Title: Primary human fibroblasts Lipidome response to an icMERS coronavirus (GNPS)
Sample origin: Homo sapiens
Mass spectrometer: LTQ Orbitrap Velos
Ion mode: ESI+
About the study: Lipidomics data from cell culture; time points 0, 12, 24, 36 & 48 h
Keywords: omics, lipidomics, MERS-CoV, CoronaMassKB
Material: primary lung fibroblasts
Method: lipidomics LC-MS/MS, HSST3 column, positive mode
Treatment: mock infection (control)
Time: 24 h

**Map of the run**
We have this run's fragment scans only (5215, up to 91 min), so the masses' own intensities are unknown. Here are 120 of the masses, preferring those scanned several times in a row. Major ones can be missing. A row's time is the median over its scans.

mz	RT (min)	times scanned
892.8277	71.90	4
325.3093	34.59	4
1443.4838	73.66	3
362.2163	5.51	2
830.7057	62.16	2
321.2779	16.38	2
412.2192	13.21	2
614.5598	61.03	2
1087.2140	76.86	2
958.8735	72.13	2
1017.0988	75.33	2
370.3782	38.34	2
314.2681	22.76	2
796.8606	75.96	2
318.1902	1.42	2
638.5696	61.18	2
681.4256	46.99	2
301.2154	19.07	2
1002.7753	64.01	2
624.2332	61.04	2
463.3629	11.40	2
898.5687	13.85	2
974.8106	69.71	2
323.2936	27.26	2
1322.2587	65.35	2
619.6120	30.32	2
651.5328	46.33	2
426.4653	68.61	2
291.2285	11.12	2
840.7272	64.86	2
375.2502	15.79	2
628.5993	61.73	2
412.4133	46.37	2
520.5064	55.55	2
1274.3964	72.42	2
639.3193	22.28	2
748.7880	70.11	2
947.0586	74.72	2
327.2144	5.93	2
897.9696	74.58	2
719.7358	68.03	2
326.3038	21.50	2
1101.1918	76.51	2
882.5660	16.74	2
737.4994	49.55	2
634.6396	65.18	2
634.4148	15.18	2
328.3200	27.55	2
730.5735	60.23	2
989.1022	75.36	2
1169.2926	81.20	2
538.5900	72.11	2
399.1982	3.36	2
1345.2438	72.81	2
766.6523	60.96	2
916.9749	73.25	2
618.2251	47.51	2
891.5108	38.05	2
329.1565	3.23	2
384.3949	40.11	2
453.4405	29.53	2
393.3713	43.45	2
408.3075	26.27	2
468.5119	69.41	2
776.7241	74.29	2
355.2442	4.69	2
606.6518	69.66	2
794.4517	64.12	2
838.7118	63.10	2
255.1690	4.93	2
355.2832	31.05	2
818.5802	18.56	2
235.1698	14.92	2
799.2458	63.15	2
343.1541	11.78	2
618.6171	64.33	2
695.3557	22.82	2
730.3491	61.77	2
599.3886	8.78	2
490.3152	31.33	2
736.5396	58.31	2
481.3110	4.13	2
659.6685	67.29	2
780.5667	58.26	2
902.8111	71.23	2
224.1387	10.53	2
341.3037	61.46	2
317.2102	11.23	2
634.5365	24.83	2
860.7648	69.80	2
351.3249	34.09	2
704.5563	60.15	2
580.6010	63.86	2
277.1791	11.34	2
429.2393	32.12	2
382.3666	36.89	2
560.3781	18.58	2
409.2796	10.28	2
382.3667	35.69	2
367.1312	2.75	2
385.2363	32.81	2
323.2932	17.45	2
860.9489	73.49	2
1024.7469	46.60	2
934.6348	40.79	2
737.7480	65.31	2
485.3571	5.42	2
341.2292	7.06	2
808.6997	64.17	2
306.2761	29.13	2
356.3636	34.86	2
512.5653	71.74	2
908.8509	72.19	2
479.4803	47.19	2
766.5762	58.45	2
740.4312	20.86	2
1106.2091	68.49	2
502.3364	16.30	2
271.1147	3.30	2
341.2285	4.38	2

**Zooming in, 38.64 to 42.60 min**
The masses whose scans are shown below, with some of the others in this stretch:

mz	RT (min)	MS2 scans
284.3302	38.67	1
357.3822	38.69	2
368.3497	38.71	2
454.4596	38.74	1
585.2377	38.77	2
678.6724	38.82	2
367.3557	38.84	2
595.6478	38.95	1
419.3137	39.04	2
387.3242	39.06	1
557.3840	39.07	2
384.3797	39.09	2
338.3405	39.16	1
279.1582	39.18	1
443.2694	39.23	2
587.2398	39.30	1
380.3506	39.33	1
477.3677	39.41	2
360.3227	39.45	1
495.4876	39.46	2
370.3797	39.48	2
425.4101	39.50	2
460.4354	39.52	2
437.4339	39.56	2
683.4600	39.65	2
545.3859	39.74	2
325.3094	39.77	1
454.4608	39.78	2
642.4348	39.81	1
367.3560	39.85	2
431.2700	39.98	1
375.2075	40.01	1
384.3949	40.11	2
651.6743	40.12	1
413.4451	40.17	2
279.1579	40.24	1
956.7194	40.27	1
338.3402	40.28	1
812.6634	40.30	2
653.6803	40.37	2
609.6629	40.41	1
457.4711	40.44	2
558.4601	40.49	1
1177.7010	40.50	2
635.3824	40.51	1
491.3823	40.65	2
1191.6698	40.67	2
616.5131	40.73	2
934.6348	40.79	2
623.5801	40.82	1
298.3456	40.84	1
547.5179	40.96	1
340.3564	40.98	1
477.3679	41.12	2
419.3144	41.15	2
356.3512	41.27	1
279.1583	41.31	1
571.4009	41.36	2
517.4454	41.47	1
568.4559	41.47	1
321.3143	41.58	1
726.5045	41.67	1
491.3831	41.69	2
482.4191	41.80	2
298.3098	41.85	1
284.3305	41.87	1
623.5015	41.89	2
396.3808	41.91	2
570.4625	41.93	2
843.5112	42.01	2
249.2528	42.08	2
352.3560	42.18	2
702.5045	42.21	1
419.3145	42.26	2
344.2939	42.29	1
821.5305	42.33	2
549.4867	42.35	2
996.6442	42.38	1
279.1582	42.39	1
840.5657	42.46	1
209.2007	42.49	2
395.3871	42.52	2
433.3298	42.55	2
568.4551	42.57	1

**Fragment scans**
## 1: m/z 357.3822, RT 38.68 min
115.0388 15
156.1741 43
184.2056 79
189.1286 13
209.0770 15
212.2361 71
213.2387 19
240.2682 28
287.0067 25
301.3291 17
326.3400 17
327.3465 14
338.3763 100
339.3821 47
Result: Mass differences fit CH5N to 326.3400. Small ions: 156.1741 C10H22N+, 115.0388 C5H7O3+. No formula scored well. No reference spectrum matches.

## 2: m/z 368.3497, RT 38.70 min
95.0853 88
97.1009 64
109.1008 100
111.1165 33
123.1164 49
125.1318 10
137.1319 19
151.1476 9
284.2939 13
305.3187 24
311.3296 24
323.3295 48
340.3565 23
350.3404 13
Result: Best ion formula, uncertain: C23H46NO2+.
Peak formulas, by exact mass: 95.0853 = C7H11+; 97.1009 = C7H13+; 109.1008 = C8H13+; 111.1165 = C8H15+; 123.1164 = C9H15+; 125.1318 = C9H17+; 137.1319 = C10H17+; 151.1476 = C11H19+; 284.2939 = C18H38NO+ (C5H8O lost); 305.3187 = C22H41+ (CH5NO2 lost); 311.3296 = C21H43O+ (C2H3NO lost); 323.3295 = C22H43O+ (CH3NO lost); 340.3565 = C22H46NO+ (CO lost); 350.3404 = C23H44NO+ (H2O lost)

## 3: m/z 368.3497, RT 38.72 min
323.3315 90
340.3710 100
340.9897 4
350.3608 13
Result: Best ion formula, uncertain: C23H46NO2+. This scan alone may not settle the call. Some main peaks are unassigned, so the spectrum may be mixed.

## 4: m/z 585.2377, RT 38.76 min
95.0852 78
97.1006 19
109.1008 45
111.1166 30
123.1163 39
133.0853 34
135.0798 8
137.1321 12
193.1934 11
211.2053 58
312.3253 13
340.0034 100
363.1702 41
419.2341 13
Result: Small ions: 137.1321 C10H17+, 123.1163 C9H15+, 111.1166 C8H15+, 109.1008 C8H13+, 97.1006 C7H13+, 95.0852 C7H11+. No formula scored well. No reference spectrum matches.

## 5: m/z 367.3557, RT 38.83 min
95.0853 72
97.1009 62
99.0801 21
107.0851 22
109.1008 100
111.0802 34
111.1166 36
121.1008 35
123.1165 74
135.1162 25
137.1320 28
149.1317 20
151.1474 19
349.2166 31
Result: C24H47O2+; most likely C24H46O2 as [M+H]+. No structure assigned.
Peak formulas, by exact mass: 95.0853 = C7H11+; 97.1009 = C7H13+; 99.0801 = C6H11O+; 107.0851 = C8H11+; 109.1008 = C8H13+; 111.0802 = C7H11O+; 111.1166 = C8H15+; 121.1008 = C9H13+; 123.1165 = C9H15+; 135.1162 = C10H15+; 137.1320 = C10H17+; 149.1317 = C11H17+; 151.1474 = C11H19+

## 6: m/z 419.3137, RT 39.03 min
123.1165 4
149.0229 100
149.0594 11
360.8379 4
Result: C26H43O4+; most likely C26H42O4 as [M+H]+. No structure assigned. Likely class: Benzene and substituted derivatives.
Peak formulas, by exact mass: 149.0229 = C8H5O3+; 149.0594 = C9H9O2+

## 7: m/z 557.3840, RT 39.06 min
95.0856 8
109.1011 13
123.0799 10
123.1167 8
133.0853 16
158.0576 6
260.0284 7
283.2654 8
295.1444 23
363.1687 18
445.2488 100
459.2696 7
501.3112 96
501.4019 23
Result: Small ions: 123.1167 C9H15+, 109.1011 C8H13+, 95.0856 C7H11+. No formula scored well. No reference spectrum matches.

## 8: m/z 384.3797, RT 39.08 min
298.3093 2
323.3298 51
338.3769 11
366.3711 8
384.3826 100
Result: C24H50NO2+; most likely C24H49NO2 as [M+H]+. No structure assigned.
Ranked candidates for C24H49NO2 [M+H]+: NAE 22:0, CCCCCCCCCCCCCCCCCCCCCC(=O)NCCO: 0.29; none of these: 0.71
Peak formulas, by exact mass: 323.3298 = C22H43O+ (C2H7NO lost); 338.3769 = C23H48N+ (CH2O2 lost); 366.3711 = C24H48NO+ (H2O lost); 384.3826 = C24H50NO2+ precursor

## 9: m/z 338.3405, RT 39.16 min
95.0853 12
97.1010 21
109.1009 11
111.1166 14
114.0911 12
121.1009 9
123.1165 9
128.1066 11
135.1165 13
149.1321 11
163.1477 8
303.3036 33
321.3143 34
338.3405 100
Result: C22H44NO+; most likely C22H43NO as [M+H]+. No structure assigned. Likely class: Fatty Acyls.
Peak formulas, by exact mass: 95.0853 = C7H11+; 97.1010 = C7H13+; 109.1009 = C8H13+; 111.1166 = C8H15+; 114.0911 = C6H12NO+; 121.1009 = C9H13+; 123.1165 = C9H15+; 128.1066 = C7H14NO+; 135.1165 = C10H15+; 149.1321 = C11H17+; 163.1477 = C12H19+; 303.3036 = C22H39+ (H2O + NH3 lost); 321.3143 = C22H41O+ (NH3 lost); 338.3405 = C22H44NO+ precursor

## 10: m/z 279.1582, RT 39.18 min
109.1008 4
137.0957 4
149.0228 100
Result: C16H22O4, [M+H]+: Dibutyl phthalate or an isomer (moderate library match). CCCCOC(=O)c1ccccc1C(=O)OCCCC. Compound class: Benzenoids > Benzene and substituted derivatives.
Peak formulas, by exact mass: 109.1008 = C8H13+ (C8H10O4 lost); 137.0957 = C9H13O+ (C7H10O3 lost); 149.0228 = C8H5O3+ (C8H18O lost)

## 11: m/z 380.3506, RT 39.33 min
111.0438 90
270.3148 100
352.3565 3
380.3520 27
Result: C24H46NO2+; most likely C24H45NO2 as [M+H]+. No structure assigned.
Ranked candidates for C24H45NO2 [M+H]+: CCCCCCCCCCCCCCCCCCNCc1ccc(CO)o1 (in silico): 0.23; none of these: 0.77
Peak formulas, by exact mass: 111.0438 = C6H7O2+; 270.3148 = C18H40N+ (C6H6O2 lost); 380.3520 = C24H46NO2+ precursor

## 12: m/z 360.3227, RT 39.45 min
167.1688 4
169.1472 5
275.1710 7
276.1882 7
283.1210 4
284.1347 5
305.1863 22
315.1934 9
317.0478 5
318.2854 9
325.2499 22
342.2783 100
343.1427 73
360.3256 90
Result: Best ion formula, uncertain: C24H42NO+. This scan alone may not settle the call. Some main peaks are unassigned, so the spectrum may be mixed.

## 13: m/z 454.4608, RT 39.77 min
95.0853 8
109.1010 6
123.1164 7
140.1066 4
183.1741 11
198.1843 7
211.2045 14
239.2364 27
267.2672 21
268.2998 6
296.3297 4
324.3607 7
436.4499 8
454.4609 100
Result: Best ion formula, uncertain: C29H60NO2+.
Peak formulas, by exact mass: 95.0853 = C7H11+; 109.1010 = C8H13+; 123.1164 = C9H15+; 140.1066 = C8H14NO+; 183.1741 = C12H23O+; 198.1843 = C12H24NO+; 211.2045 = C14H27O+; 239.2364 = C16H31O+; 267.2672 = C18H35O+ (C11H25NO lost); 268.2998 = C18H38N+ (C11H22O2 lost); 296.3297 = C20H42N+ (C9H18O2 lost); 324.3607 = C22H46N+ (C7H14O2 lost); 436.4499 = C29H58NO+ (H2O lost); 454.4609 = C29H60NO2+ precursor

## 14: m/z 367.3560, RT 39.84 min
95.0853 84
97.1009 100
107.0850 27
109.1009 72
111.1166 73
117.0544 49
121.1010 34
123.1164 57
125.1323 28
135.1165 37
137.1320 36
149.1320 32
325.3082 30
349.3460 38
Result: C24H47O2+; most likely C24H46O2 as [M+H]+. No structure assigned.
Peak formulas, by exact mass: 95.0853 = C7H11+; 97.1009 = C7H13+; 107.0850 = C8H11+; 109.1009 = C8H13+; 111.1166 = C8H15+; 121.1010 = C9H13+; 123.1164 = C9H15+; 125.1323 = C9H17+; 135.1165 = C10H15+; 137.1320 = C10H17+; 149.1320 = C11H17+; 325.3082 = C21H41O2+ (C3H6 lost); 349.3460 = C24H45O+ (H2O lost)

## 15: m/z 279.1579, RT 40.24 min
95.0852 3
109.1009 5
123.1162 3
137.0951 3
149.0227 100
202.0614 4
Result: Formula C16H22O4, ion [M+H]+. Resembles Dibutyl phthalate (CCCCOC(=O)c1ccccc1C(=O)OCCCC) but not peak for peak; possibly an isomer. Compound class: Benzenoids > Benzene and substituted derivatives.
Peak formulas, by exact mass: 95.0852 = C7H11+ (C9H12O4 lost); 109.1009 = C8H13+ (C8H10O4 lost); 123.1162 = C9H15+ (C7H8O4 lost); 137.0951 = C9H13O+ (C7H10O3 lost); 149.0227 = C8H5O3+ (C8H18O lost)

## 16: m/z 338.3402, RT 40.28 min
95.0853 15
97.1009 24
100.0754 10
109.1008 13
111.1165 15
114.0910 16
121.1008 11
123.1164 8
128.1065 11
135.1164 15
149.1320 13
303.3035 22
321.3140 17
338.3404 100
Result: Lipid FA 22:1 amide (C22H43NO, [M+H]+); chains and positions are not fixed.
Peak formulas, by exact mass: 95.0853 = C7H11+; 97.1009 = C7H13+; 100.0754 = C5H10NO+; 109.1008 = C8H13+; 111.1165 = C8H15+; 114.0910 = C6H12NO+; 121.1008 = C9H13+; 123.1164 = C9H15+; 128.1065 = C7H14NO+; 135.1164 = C10H15+; 149.1320 = C11H17+; 303.3035 = C22H39+ (H2O + NH3 lost); 321.3140 = C22H41O+ (NH3 lost); 338.3404 = C22H44NO+ precursor

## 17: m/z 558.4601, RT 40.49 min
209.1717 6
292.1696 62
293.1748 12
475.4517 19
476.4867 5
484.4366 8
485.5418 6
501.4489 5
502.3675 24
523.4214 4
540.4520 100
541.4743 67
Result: C34H60N3O3+; most likely C34H59N3O3 as [M+H]+. No structure assigned. This scan alone may not settle the call.
Peak formulas, by exact mass: 292.1696 = C20H22NO+; 475.4517 = C32H59O2+ (C2HN3O lost); 540.4520 = C34H58N3O2+ (H2O lost)

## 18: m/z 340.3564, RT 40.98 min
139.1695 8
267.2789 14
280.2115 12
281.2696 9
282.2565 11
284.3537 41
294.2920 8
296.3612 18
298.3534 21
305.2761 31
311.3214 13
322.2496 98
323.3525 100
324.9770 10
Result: Best ion formula, uncertain: C22H46NO+.

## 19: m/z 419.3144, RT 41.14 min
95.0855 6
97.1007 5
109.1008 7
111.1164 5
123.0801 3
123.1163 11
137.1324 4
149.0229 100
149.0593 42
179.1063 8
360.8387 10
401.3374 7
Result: C26H43O4+; most likely C26H42O4 as [M+H]+. No structure assigned. Likely class: Benzene and substituted derivatives.
Ranked candidates for C26H42O4 [M+H]+: Diisononyl phthalate, CC(C)CCCCCCOC(=O)c1ccccc1C(=O)OCCCCCCC(C)C: 0.24; 2-(16-methylheptadecoxycarbonyl)benzoic acid, CC(C)CCCCCCCCCCCCCCCOC(=O)c1ccccc1C(=O)O: 0.07; 2-octadecoxycarbonylbenzoic acid, CCCCCCCCCCCCCCCCCCOC(=O)c1ccccc1C(=O)O: 0.06; Octyl decyl phthalate, CCCCCCCCCCOC(=O)c1ccccc1C(=O)OCCCCCCCC: 0.04; bis(2,3-dimethylheptan-2-yl) benzene-1,2-dicarboxylate, CCCCC(C)C(C)(C)OC(=O)c1ccccc1C(=O)OC(C)(C)C(C)CCCC: 0.03; none of these: 0.56
Peak formulas, by exact mass: 95.0855 = C7H11+; 97.1007 = C7H13+; 109.1008 = C8H13+; 111.1164 = C8H15+; 123.1163 = C9H15+; 149.0229 = C8H5O3+; 149.0593 = C9H9O2+; 179.1063 = C11H15O2+

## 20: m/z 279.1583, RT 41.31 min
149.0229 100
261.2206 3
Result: Formula C16H22O4, ion [M+H]+. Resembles Dibutyl phthalate (CCCCOC(=O)c1ccccc1C(=O)OCCCC) but not peak for peak; possibly an isomer. Compound class: Benzenoids > Benzene and substituted derivatives.
Peak formulas, by exact mass: 149.0229 = C8H5O3+ (C8H18O lost)

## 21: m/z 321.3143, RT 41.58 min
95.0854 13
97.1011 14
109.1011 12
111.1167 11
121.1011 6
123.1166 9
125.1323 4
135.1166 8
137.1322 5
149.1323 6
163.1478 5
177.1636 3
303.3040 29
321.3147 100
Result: Composition C22H41O+; not identified further. Likely class: Fatty Acyls.
Peak formulas, by exact mass: 95.0854 = C7H11+; 97.1011 = C7H13+; 109.1011 = C8H13+; 111.1167 = C8H15+; 121.1011 = C9H13+; 123.1166 = C9H15+ (C13H26O lost); 125.1323 = C9H17+ (C13H24O lost); 135.1166 = C10H15+ (C12H26O lost); 137.1322 = C10H17+ (C12H24O lost); 149.1323 = C11H17+ (C11H24O lost); 163.1478 = C12H19+ (C10H22O lost); 177.1636 = C13H21+ (C9H20O lost); 303.3040 = C22H39+ (H2O lost); 321.3147 = C22H41O+ precursor

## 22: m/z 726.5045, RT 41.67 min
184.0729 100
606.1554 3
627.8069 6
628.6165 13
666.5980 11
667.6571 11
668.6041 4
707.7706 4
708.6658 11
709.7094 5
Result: Level 3: PC 32:4 | C40H72NO8P | [M+H]+. Sum composition; the individual chains are not resolved.
Peak formulas, by exact mass: 184.0729 = C5H15NO4P+

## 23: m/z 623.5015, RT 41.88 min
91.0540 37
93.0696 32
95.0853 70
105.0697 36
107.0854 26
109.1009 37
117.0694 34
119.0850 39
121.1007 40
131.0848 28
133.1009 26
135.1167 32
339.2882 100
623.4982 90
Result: C41H67O4+; most likely C41H68O5 as [M+H-H2O]+. No structure assigned. Likely class: Glycerolipids.
Peak formulas, by exact mass: 91.0540 = C7H7+; 93.0696 = C7H9+; 95.0853 = C7H11+; 105.0697 = C8H9+; 107.0854 = C8H11+; 109.1009 = C8H13+; 117.0694 = C9H9+; 119.0850 = C9H11+; 121.1007 = C9H13+; 131.0848 = C10H11+; 133.1009 = C10H13+; 135.1167 = C10H15+; 339.2882 = C21H39O3+; 623.4982 = C41H67O4+ precursor

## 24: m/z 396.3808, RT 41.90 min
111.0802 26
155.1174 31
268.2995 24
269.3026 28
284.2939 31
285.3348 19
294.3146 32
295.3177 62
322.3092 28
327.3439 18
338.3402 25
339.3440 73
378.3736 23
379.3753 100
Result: Small ions: 111.0802 C7H11O+. No formula scored well. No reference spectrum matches.

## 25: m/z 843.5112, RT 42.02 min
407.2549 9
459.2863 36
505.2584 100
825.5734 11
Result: Best ion formula, uncertain: C46H77NaO10P+. This scan alone may not settle the call.

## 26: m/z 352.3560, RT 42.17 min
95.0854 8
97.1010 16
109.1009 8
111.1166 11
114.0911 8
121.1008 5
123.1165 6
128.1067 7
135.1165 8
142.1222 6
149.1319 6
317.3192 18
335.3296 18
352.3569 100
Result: C23H46NO+; most likely C23H45NO as [M+H]+. No structure assigned. Likely class: Fatty Acyls.
Peak formulas, by exact mass: 95.0854 = C7H11+; 97.1010 = C7H13+; 109.1009 = C8H13+; 111.1166 = C8H15+; 114.0911 = C6H12NO+; 121.1008 = C9H13+; 123.1165 = C9H15+; 128.1067 = C7H14NO+; 135.1165 = C10H15+; 142.1222 = C8H16NO+; 149.1319 = C11H17+; 317.3192 = C23H41+ (H2O + NH3 lost); 335.3296 = C23H43O+ (NH3 lost); 352.3569 = C23H46NO+ precursor

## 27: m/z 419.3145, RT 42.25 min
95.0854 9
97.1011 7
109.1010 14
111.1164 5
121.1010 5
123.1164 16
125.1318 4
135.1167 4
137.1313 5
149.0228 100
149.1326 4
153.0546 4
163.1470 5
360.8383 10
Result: C26H43O4+; most likely C26H42O4 as [M+H]+. No structure assigned. Likely class: Benzene and substituted derivatives.
Peak formulas, by exact mass: 95.0854 = C7H11+; 97.1011 = C7H13+; 109.1010 = C8H13+; 111.1164 = C8H15+; 121.1010 = C9H13+; 123.1164 = C9H15+; 125.1318 = C9H17+; 137.1313 = C10H17+; 149.0228 = C8H5O3+; 149.1326 = C11H17+; 153.0546 = C8H9O3+; 163.1470 = C12H19+

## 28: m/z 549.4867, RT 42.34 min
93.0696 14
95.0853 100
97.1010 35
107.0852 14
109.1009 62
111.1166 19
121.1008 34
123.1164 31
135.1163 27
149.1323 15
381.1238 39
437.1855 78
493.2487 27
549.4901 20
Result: Best ion formula, uncertain: C35H65O4+.
Peak formulas, by exact mass: 93.0696 = C7H9+; 95.0853 = C7H11+; 97.1010 = C7H13+; 107.0852 = C8H11+; 109.1009 = C8H13+; 111.1166 = C8H15+; 121.1008 = C9H13+; 123.1164 = C9H15+; 135.1163 = C10H15+; 149.1323 = C11H17+; 549.4901 = C35H65O4+ precursor

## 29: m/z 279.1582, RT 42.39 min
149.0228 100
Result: Dibutyl phthalate, C16H22O4, [M+H]+, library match (level 2). SMILES CCCCOC(=O)c1ccccc1C(=O)OCCCC No standard was run, so an isomer is possible. Belongs to Benzenoids / Benzene and substituted derivatives.
Peak formulas, by exact mass: 149.0228 = C8H5O3+ (C8H18O lost)

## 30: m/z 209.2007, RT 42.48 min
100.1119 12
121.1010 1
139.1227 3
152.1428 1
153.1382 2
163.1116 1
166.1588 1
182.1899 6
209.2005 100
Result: C13H25N2+; most likely C13H24N2 as [M+H]+. No structure assigned.
Peak formulas, by exact mass: 100.1119 = C6H14N+ (C7H11N lost); 121.1010 = C9H13+ (C4H12N2 lost); 139.1227 = C8H15N2+ (C5H10 lost); 152.1428 = C10H18N+ (C3H7N lost); 153.1382 = C9H17N2+ (C4H8 lost); 166.1588 = C11H20N+ (C2H5N lost); 182.1899 = C12H24N+ (HCN lost); 209.2005 = C13H25N2+ precursor

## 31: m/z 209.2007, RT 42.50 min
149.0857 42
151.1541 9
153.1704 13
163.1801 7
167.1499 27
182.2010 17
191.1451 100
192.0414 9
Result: Composition C13H25N2+; not identified further. This scan alone may not settle the call. Some main peaks are unassigned, so the spectrum may be mixed.

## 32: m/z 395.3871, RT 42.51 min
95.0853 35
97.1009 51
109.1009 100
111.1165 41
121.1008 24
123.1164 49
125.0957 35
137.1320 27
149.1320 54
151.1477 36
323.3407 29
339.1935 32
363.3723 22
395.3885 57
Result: C26H51O2+; most likely C26H50O2 as [M+H]+. No structure assigned.
Peak formulas, by exact mass: 95.0853 = C7H11+; 97.1009 = C7H13+; 109.1009 = C8H13+; 111.1165 = C8H15+; 121.1008 = C9H13+; 123.1164 = C9H15+; 125.0957 = C8H13O+; 137.1320 = C10H17+; 149.1320 = C11H17+; 151.1477 = C11H19+; 395.3885 = C26H51O2+ precursor

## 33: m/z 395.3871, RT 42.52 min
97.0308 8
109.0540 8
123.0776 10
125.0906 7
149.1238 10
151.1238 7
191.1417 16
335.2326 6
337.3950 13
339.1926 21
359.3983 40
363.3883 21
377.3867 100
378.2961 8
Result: Composition C26H51O2+; not identified further. This scan alone may not settle the call. Some main peaks are unassigned, so the spectrum may be mixed.

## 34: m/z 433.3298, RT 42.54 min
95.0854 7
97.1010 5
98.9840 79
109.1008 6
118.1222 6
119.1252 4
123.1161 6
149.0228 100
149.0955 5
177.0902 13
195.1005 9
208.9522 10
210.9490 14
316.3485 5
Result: Best ion formula, uncertain: C27H45O4+.
Ranked candidates for C27H44O4 [M+H]+: 2-O-decyl 1-O-nonyl benzene-1,2-dicarboxylate, CCCCCCCCCCOC(=O)c1ccccc1C(=O)OCCCCCCCCC: 0.16; none of these: 0.84
Peak formulas, by exact mass: 95.0854 = C7H11+; 97.1010 = C7H13+; 109.1008 = C8H13+; 123.1161 = C9H15+; 149.0228 = C8H5O3+; 149.0955 = C10H13O+; 177.0902 = C11H13O2+; 195.1005 = C11H15O3+

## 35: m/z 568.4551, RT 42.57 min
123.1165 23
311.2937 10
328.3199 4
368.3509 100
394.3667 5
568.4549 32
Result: Best ion formula, uncertain: C33H62NO6+.
Peak formulas, by exact mass: 123.1165 = C9H15+; 311.2937 = C20H39O2+; 368.3509 = C23H46NO2+; 394.3667 = C25H48NO2+ (C8H14O4 lost); 568.4549 = C33H62NO6+ precursor

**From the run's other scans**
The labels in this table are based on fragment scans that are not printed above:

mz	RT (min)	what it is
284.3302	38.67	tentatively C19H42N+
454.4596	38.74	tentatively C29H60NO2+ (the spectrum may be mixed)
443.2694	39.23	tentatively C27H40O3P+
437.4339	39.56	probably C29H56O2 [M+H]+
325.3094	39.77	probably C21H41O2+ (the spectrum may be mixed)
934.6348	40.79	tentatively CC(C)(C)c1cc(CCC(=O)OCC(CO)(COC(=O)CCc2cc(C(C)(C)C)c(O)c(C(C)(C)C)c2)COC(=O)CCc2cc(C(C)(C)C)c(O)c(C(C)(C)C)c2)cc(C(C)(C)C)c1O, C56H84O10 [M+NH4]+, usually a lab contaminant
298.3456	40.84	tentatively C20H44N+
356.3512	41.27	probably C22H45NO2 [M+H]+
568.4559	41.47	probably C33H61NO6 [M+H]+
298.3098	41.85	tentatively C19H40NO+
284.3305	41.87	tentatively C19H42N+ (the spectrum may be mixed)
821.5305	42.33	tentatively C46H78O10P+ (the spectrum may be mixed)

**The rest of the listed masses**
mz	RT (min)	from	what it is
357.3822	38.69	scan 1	not assigned
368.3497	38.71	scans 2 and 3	tentatively C23H46NO2+
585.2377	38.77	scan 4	not assigned
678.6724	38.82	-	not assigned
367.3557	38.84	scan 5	probably C24H46O2 [M+H]+
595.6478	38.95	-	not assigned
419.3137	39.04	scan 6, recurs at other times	probably C26H42O4 [M+H]+ (perhaps background, or a peak's tail)
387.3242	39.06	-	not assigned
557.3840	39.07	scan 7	not assigned
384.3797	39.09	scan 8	probably C24H49NO2 [M+H]+
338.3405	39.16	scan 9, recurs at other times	probably C22H43NO [M+H]+ (perhaps background, or a peak's tail)
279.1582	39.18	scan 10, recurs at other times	tentatively Dibutyl phthalate or an isomer, C16H22O4 [M+H]+, usually a lab contaminant (perhaps background, or a peak's tail)
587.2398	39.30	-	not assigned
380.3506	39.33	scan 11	probably C24H45NO2 [M+H]+
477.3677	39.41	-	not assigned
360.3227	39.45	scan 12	tentatively C24H42NO+ (the spectrum may be mixed)
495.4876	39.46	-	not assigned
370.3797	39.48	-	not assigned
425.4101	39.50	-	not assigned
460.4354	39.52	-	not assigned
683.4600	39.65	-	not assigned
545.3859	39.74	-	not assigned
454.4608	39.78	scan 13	tentatively C29H60NO2+
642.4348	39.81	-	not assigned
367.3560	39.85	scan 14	probably C24H46O2 [M+H]+
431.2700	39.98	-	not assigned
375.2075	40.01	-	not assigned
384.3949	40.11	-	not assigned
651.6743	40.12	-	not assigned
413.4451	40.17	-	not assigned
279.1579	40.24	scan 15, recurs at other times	tentatively Dibutyl phthalate or an isomer, C16H22O4 [M+H]+, usually a lab contaminant (perhaps background, or a peak's tail)
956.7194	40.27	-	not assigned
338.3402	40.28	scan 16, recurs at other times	FA 22:1 amide, C22H43NO [M+H]+, usually a lab contaminant (perhaps background, or a peak's tail)
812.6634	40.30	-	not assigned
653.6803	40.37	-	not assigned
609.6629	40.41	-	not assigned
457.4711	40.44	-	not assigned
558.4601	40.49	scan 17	probably C34H59N3O3 [M+H]+
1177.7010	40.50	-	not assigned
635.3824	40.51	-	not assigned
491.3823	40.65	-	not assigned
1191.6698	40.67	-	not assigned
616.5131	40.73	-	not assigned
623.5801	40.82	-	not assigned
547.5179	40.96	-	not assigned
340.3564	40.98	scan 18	tentatively C22H46NO+
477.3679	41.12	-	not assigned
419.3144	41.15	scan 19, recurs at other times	probably C26H42O4 [M+H]+ (perhaps background, or a peak's tail)
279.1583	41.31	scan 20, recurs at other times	tentatively Dibutyl phthalate or an isomer, C16H22O4 [M+H]+, usually a lab contaminant (perhaps background, or a peak's tail)
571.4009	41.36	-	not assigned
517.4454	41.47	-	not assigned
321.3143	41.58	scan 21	C22H41O+
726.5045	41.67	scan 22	PC 32:4, C40H72NO8P [M+H]+
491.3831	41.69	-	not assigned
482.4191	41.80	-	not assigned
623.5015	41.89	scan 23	probably C41H68O5 [M+H-H2O]+
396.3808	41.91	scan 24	not assigned
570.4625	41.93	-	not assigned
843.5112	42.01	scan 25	tentatively C46H77NaO10P+
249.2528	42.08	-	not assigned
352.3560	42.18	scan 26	probably C23H45NO [M+H]+
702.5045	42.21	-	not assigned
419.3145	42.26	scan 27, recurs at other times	probably C26H42O4 [M+H]+ (perhaps background, or a peak's tail)
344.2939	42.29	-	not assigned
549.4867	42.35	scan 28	tentatively C35H65O4+
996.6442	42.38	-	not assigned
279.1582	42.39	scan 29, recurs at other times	putatively Dibutyl phthalate or an isomer, C16H22O4 [M+H]+, usually a lab contaminant (perhaps background, or a peak's tail)
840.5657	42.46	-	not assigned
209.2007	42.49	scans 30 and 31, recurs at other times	probably C13H24N2 [M+H]+ (perhaps background, or a peak's tail)
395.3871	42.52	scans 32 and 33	probably C26H50O2 [M+H]+
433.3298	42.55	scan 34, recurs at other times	tentatively C27H45O4+ (perhaps background, or a peak's tail)
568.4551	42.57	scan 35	tentatively C33H62NO6+